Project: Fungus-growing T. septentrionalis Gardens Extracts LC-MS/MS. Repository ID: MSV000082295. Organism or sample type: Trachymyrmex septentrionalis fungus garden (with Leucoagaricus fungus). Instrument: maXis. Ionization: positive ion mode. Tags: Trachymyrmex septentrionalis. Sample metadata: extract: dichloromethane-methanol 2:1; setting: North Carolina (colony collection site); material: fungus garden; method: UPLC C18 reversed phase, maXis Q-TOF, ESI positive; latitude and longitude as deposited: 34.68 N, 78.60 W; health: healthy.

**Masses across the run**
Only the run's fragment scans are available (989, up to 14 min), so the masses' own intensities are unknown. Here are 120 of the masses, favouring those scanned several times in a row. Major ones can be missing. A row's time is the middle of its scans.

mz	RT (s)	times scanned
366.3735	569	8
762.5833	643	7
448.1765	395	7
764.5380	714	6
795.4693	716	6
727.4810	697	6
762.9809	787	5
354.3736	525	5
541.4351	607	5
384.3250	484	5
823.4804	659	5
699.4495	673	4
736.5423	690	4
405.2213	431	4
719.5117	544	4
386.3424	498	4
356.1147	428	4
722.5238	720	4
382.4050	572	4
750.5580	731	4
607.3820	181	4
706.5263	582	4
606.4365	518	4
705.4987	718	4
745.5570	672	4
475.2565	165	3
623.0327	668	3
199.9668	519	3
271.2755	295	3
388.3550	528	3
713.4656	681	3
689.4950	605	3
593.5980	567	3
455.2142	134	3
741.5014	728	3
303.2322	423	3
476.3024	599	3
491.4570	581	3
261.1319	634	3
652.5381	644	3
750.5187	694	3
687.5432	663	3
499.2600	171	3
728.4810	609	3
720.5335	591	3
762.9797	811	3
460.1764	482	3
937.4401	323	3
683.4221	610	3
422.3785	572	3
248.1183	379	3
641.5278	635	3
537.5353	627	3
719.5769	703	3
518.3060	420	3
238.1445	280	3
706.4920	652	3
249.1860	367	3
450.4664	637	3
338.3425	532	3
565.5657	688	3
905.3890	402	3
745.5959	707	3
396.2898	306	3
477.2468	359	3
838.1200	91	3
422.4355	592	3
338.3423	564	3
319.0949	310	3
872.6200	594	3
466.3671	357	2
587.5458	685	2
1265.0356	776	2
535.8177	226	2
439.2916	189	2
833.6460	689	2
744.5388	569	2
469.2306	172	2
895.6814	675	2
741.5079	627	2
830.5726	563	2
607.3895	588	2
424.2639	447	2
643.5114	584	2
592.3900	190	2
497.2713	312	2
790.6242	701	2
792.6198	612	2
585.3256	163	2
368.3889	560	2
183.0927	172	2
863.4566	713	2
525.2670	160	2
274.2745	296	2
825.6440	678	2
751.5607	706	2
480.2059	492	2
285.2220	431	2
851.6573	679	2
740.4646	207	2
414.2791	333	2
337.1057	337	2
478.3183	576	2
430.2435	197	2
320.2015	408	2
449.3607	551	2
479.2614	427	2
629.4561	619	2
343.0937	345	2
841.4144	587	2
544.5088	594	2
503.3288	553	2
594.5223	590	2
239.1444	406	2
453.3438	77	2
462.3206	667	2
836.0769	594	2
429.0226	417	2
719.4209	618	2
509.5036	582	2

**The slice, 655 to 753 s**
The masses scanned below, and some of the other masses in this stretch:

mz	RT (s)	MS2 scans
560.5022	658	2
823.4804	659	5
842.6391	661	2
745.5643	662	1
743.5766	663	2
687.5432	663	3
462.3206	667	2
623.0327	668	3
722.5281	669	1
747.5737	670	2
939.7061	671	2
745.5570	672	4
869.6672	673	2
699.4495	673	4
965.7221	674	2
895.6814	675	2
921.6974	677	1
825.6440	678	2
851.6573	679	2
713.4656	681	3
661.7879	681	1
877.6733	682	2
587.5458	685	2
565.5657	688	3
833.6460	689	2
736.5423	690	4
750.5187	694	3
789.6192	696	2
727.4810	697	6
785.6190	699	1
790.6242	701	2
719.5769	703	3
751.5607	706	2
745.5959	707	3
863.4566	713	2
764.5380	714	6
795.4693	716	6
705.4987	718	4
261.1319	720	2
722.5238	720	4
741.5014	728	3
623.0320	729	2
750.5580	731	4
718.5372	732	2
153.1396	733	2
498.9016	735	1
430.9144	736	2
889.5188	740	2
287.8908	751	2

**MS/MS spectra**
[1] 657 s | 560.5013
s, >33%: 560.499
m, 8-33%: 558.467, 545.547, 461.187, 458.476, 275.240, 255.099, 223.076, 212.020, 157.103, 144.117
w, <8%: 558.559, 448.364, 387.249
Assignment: Composition C34H67NNaO3+; not identified further. Another ion of the same compound would help confirm this.

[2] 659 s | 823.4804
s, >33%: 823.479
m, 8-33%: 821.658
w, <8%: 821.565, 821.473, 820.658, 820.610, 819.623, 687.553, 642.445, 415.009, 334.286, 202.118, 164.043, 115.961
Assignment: Best ion formula, uncertain: C42H72NaO14+.

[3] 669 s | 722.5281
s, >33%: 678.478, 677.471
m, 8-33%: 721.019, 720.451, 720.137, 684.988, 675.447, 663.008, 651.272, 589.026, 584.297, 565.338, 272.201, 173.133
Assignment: Losses from the precursor: C2H7N to 677.471. Small ions: 173.133 C13H17+.

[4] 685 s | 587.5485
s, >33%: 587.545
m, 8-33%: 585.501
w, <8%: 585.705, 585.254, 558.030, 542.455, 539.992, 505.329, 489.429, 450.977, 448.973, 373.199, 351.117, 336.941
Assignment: Composition C36H72N2NaO2+; not identified further. Another ion of the same compound would help confirm this.

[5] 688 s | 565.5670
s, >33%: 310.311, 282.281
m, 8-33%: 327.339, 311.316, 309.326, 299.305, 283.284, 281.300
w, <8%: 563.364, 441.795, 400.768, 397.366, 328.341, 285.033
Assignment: Likely N-[2-(hexadecanoylamino)ethyl]octadecanamide, CCCCCCCCCCCCCCCCCC(=O)NCCNC(=O)CCCCCCCCCCCCCCC or a close isomer (C36H72N2O2, [M+H]+).
Peak formulas, by exact mass:
- 282.281: C18H36NO+
- 299.305: C18H39N2O+
- 309.326: C20H41N2+
- 310.311: C20H40NO+
- 327.339: C20H43N2O+

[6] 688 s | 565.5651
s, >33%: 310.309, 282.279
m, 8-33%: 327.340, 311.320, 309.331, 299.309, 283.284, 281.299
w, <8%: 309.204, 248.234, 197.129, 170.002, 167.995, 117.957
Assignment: Likely N-[2-(hexadecanoylamino)ethyl]octadecanamide, CCCCCCCCCCCCCCCCCC(=O)NCCNC(=O)CCCCCCCCCCCCCCC or a close isomer (C36H72N2O2, [M+H]+). Class: Fatty Acyls. A better scan would help confirm this.
Peak formulas, by exact mass:
- 282.279: C18H36NO+
- 310.309: C20H40NO+

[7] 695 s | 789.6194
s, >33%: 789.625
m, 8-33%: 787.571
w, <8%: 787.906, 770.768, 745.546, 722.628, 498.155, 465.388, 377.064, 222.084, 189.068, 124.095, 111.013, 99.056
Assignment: Small ions: 99.056 C4H7N2O+.

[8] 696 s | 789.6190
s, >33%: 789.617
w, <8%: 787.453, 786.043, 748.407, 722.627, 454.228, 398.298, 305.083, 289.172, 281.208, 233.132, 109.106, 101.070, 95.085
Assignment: Small ions: 101.070 C4H9N2O+.

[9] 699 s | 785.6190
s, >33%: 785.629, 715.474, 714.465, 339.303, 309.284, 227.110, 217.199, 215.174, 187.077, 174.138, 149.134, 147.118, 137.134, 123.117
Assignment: Small ions: 147.118 C11H15+, 123.117 C9H15+.

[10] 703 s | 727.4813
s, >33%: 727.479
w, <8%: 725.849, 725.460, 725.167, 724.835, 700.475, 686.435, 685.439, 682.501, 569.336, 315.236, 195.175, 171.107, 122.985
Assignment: Losses from the precursor: HCN to 700.475, C3H6 to 685.439.

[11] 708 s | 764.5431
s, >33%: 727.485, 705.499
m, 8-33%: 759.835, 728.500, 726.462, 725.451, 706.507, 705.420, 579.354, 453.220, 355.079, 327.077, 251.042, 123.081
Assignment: Best ion formula, uncertain: C40H79NO10P+.

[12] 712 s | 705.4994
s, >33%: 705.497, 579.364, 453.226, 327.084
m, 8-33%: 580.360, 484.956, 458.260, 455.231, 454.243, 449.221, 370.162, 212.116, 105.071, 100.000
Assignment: Best ion formula, uncertain: C45H70O4P+. A better scan would help confirm this. Much of the strong signal is not assigned to this ion.

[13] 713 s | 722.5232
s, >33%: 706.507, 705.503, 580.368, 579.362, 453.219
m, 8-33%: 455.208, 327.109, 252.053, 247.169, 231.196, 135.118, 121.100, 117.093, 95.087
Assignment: Small ions: 135.118 C10H15+. Formula candidates: C38H78NO7P2+, score 0.10.

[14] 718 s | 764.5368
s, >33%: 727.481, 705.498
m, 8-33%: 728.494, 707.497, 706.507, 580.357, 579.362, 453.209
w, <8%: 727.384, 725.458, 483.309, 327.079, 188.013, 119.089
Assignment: Best ion formula, uncertain: C40H79NO10P+. A better scan would help confirm this.
Peak formulas, by exact mass:
- 579.362: C29H56O9P+
- 580.357: C28H55NO9P+
- 706.507: C37H73NO9P+ (loss of C3H6O)
- 728.494: C40H73O9P+•

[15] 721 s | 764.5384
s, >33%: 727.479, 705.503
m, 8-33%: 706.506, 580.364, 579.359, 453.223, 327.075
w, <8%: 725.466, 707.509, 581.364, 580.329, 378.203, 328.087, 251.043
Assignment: Best ion formula, uncertain: C40H79NO10P+. A better scan would help confirm this. Much of the strong signal is not assigned to this ion.

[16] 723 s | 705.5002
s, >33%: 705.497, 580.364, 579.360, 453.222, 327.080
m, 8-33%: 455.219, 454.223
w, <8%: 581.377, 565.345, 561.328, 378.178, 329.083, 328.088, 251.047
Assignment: Best ion formula, uncertain: C45H70O4P+.
Possible structures for C45H69O4P [M+H]+ (probability):
- tris(4-nonylphenyl) phosphate, CCCCCCCCCc1ccc(OP(=O)(Oc2ccc(CCCCCCCCC)cc2)Oc2ccc(CCCCCCCCC)cc2)cc1 (9%)
- tris(2-nonylphenyl) phosphate, CCCCCCCCCc1ccccc1OP(=O)(Oc1ccccc1CCCCCCCCC)Oc1ccccc1CCCCCCCCC (8%)
- tris[2-(7-methyloctyl)phenyl] phosphate, CC(C)CCCCCCc1ccccc1OP(=O)(Oc1ccccc1CCCCCCC(C)C)Oc1ccccc1CCCCCCC(C)C (4%)
- none of these (79%)
Peak formulas, by exact mass:
- 453.222: C27H34O4P+
- 565.345: C35H50O4P+
- 579.360: C36H52O4P+
- 581.377: C36H54O4P+
- 705.497: C45H70O4P+ precursor

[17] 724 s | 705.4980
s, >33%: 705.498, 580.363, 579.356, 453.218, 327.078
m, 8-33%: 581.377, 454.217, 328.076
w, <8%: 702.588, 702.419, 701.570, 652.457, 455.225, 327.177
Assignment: Best ion formula, uncertain: C45H70O4P+.
Possible structures for C45H69O4P [M+H]+ (probability):
- tris(4-nonylphenyl) phosphate, CCCCCCCCCc1ccc(OP(=O)(Oc2ccc(CCCCCCCCC)cc2)Oc2ccc(CCCCCCCCC)cc2)cc1 (9%)
- tris(2-nonylphenyl) phosphate, CCCCCCCCCc1ccccc1OP(=O)(Oc1ccccc1CCCCCCCCC)Oc1ccccc1CCCCCCCCC (4%)
- none of these (87%)
Peak formulas, by exact mass:
- 327.078: C18H16O4P+
- 327.177: C24H23O+
- 453.218: C27H34O4P+
- 579.356: C36H52O4P+
- 581.377: C36H54O4P+
- 705.498: C45H70O4P+ precursor

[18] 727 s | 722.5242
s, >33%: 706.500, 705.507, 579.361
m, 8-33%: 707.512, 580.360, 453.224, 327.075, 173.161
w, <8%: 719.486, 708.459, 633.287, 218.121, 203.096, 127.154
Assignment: Best ion formula, uncertain: C45H73NO4P+. Another ion of the same compound would help confirm this.

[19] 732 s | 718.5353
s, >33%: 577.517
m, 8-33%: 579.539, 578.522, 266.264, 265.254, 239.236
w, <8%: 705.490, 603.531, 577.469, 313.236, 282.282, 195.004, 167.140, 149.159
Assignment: Level 3: PE 34:1 | C39H76NO8P | [M+H]+.
Peak formulas, by exact mass:
- 239.236: C16H31O+
- 265.254: C18H33O+
- 313.236: C18H33O4+
- 577.517: C37H69O4+
- 579.539: C37H71O4+

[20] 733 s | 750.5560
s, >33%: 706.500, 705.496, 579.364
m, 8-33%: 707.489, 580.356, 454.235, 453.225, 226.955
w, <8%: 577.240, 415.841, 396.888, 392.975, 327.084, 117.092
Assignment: Losses from the precursor: C2H7N to 705.496. Small ions: 117.092 C6H13O2+.

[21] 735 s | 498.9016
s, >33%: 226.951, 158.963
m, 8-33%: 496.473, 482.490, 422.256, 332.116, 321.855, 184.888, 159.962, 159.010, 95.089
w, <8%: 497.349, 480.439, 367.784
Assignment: Reads as salt cluster ion.

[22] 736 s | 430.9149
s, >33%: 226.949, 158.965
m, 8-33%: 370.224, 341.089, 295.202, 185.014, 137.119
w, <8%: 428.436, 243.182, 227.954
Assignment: Reads as salt cluster ion.

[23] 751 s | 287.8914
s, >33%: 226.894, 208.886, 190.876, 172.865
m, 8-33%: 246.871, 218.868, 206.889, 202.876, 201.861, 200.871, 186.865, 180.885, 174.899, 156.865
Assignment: Best ion formula, uncertain: C4H5Cl2KNO5S+. A better scan would help confirm this. Much of the strong signal is not assigned to this ion.

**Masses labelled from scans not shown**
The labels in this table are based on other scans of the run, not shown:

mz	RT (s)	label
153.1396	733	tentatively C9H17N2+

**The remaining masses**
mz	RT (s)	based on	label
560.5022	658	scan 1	probably C34H67NNaO3+
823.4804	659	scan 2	tentatively C42H72NaO14+
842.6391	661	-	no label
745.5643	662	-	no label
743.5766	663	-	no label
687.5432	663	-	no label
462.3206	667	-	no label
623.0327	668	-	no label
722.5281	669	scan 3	no label
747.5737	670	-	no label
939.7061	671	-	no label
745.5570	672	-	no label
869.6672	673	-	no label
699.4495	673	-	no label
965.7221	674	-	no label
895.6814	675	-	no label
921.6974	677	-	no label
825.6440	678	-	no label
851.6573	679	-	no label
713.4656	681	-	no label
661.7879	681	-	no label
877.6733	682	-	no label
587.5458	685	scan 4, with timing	probably [M+Na]+ of the molecule that gives 565.5657 (likely N-[2-(hexadecanoylamino)ethyl]octadecanamide or an isomer), usually a lab contaminant
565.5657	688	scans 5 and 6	likely N-[2-(hexadecanoylamino)ethyl]octadecanamide or an isomer, C36H72N2O2 [M+H]+, usually a lab contaminant
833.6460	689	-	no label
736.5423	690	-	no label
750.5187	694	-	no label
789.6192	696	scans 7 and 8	no label
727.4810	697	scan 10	no label
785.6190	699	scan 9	no label
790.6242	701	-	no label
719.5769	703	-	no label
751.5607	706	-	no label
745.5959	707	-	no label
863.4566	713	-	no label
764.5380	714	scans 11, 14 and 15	tentatively C40H79NO10P+
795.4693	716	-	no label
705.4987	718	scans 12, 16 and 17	tentatively C45H70O4P+ (the spectrum may be mixed)
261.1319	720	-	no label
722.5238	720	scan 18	tentatively C45H73NO4P+
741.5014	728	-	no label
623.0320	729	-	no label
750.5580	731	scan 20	no label
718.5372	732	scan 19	PE 34:1, C39H76NO8P [M+H]+
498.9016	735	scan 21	probably a salt cluster ion
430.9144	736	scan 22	probably a salt cluster ion
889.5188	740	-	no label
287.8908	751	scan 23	tentatively C4H5Cl2KNO5S+ (the spectrum may be mixed)

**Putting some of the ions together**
- At 688 s, 2 masses probably come from one molecule, likely N-[2-(hexadecanoylamino)ethyl]octadecanamide or an isomer (C36H72N2O2), usually a lab contaminant: 565.5657 [M+H]+ and 587.5458 [M+Na]+.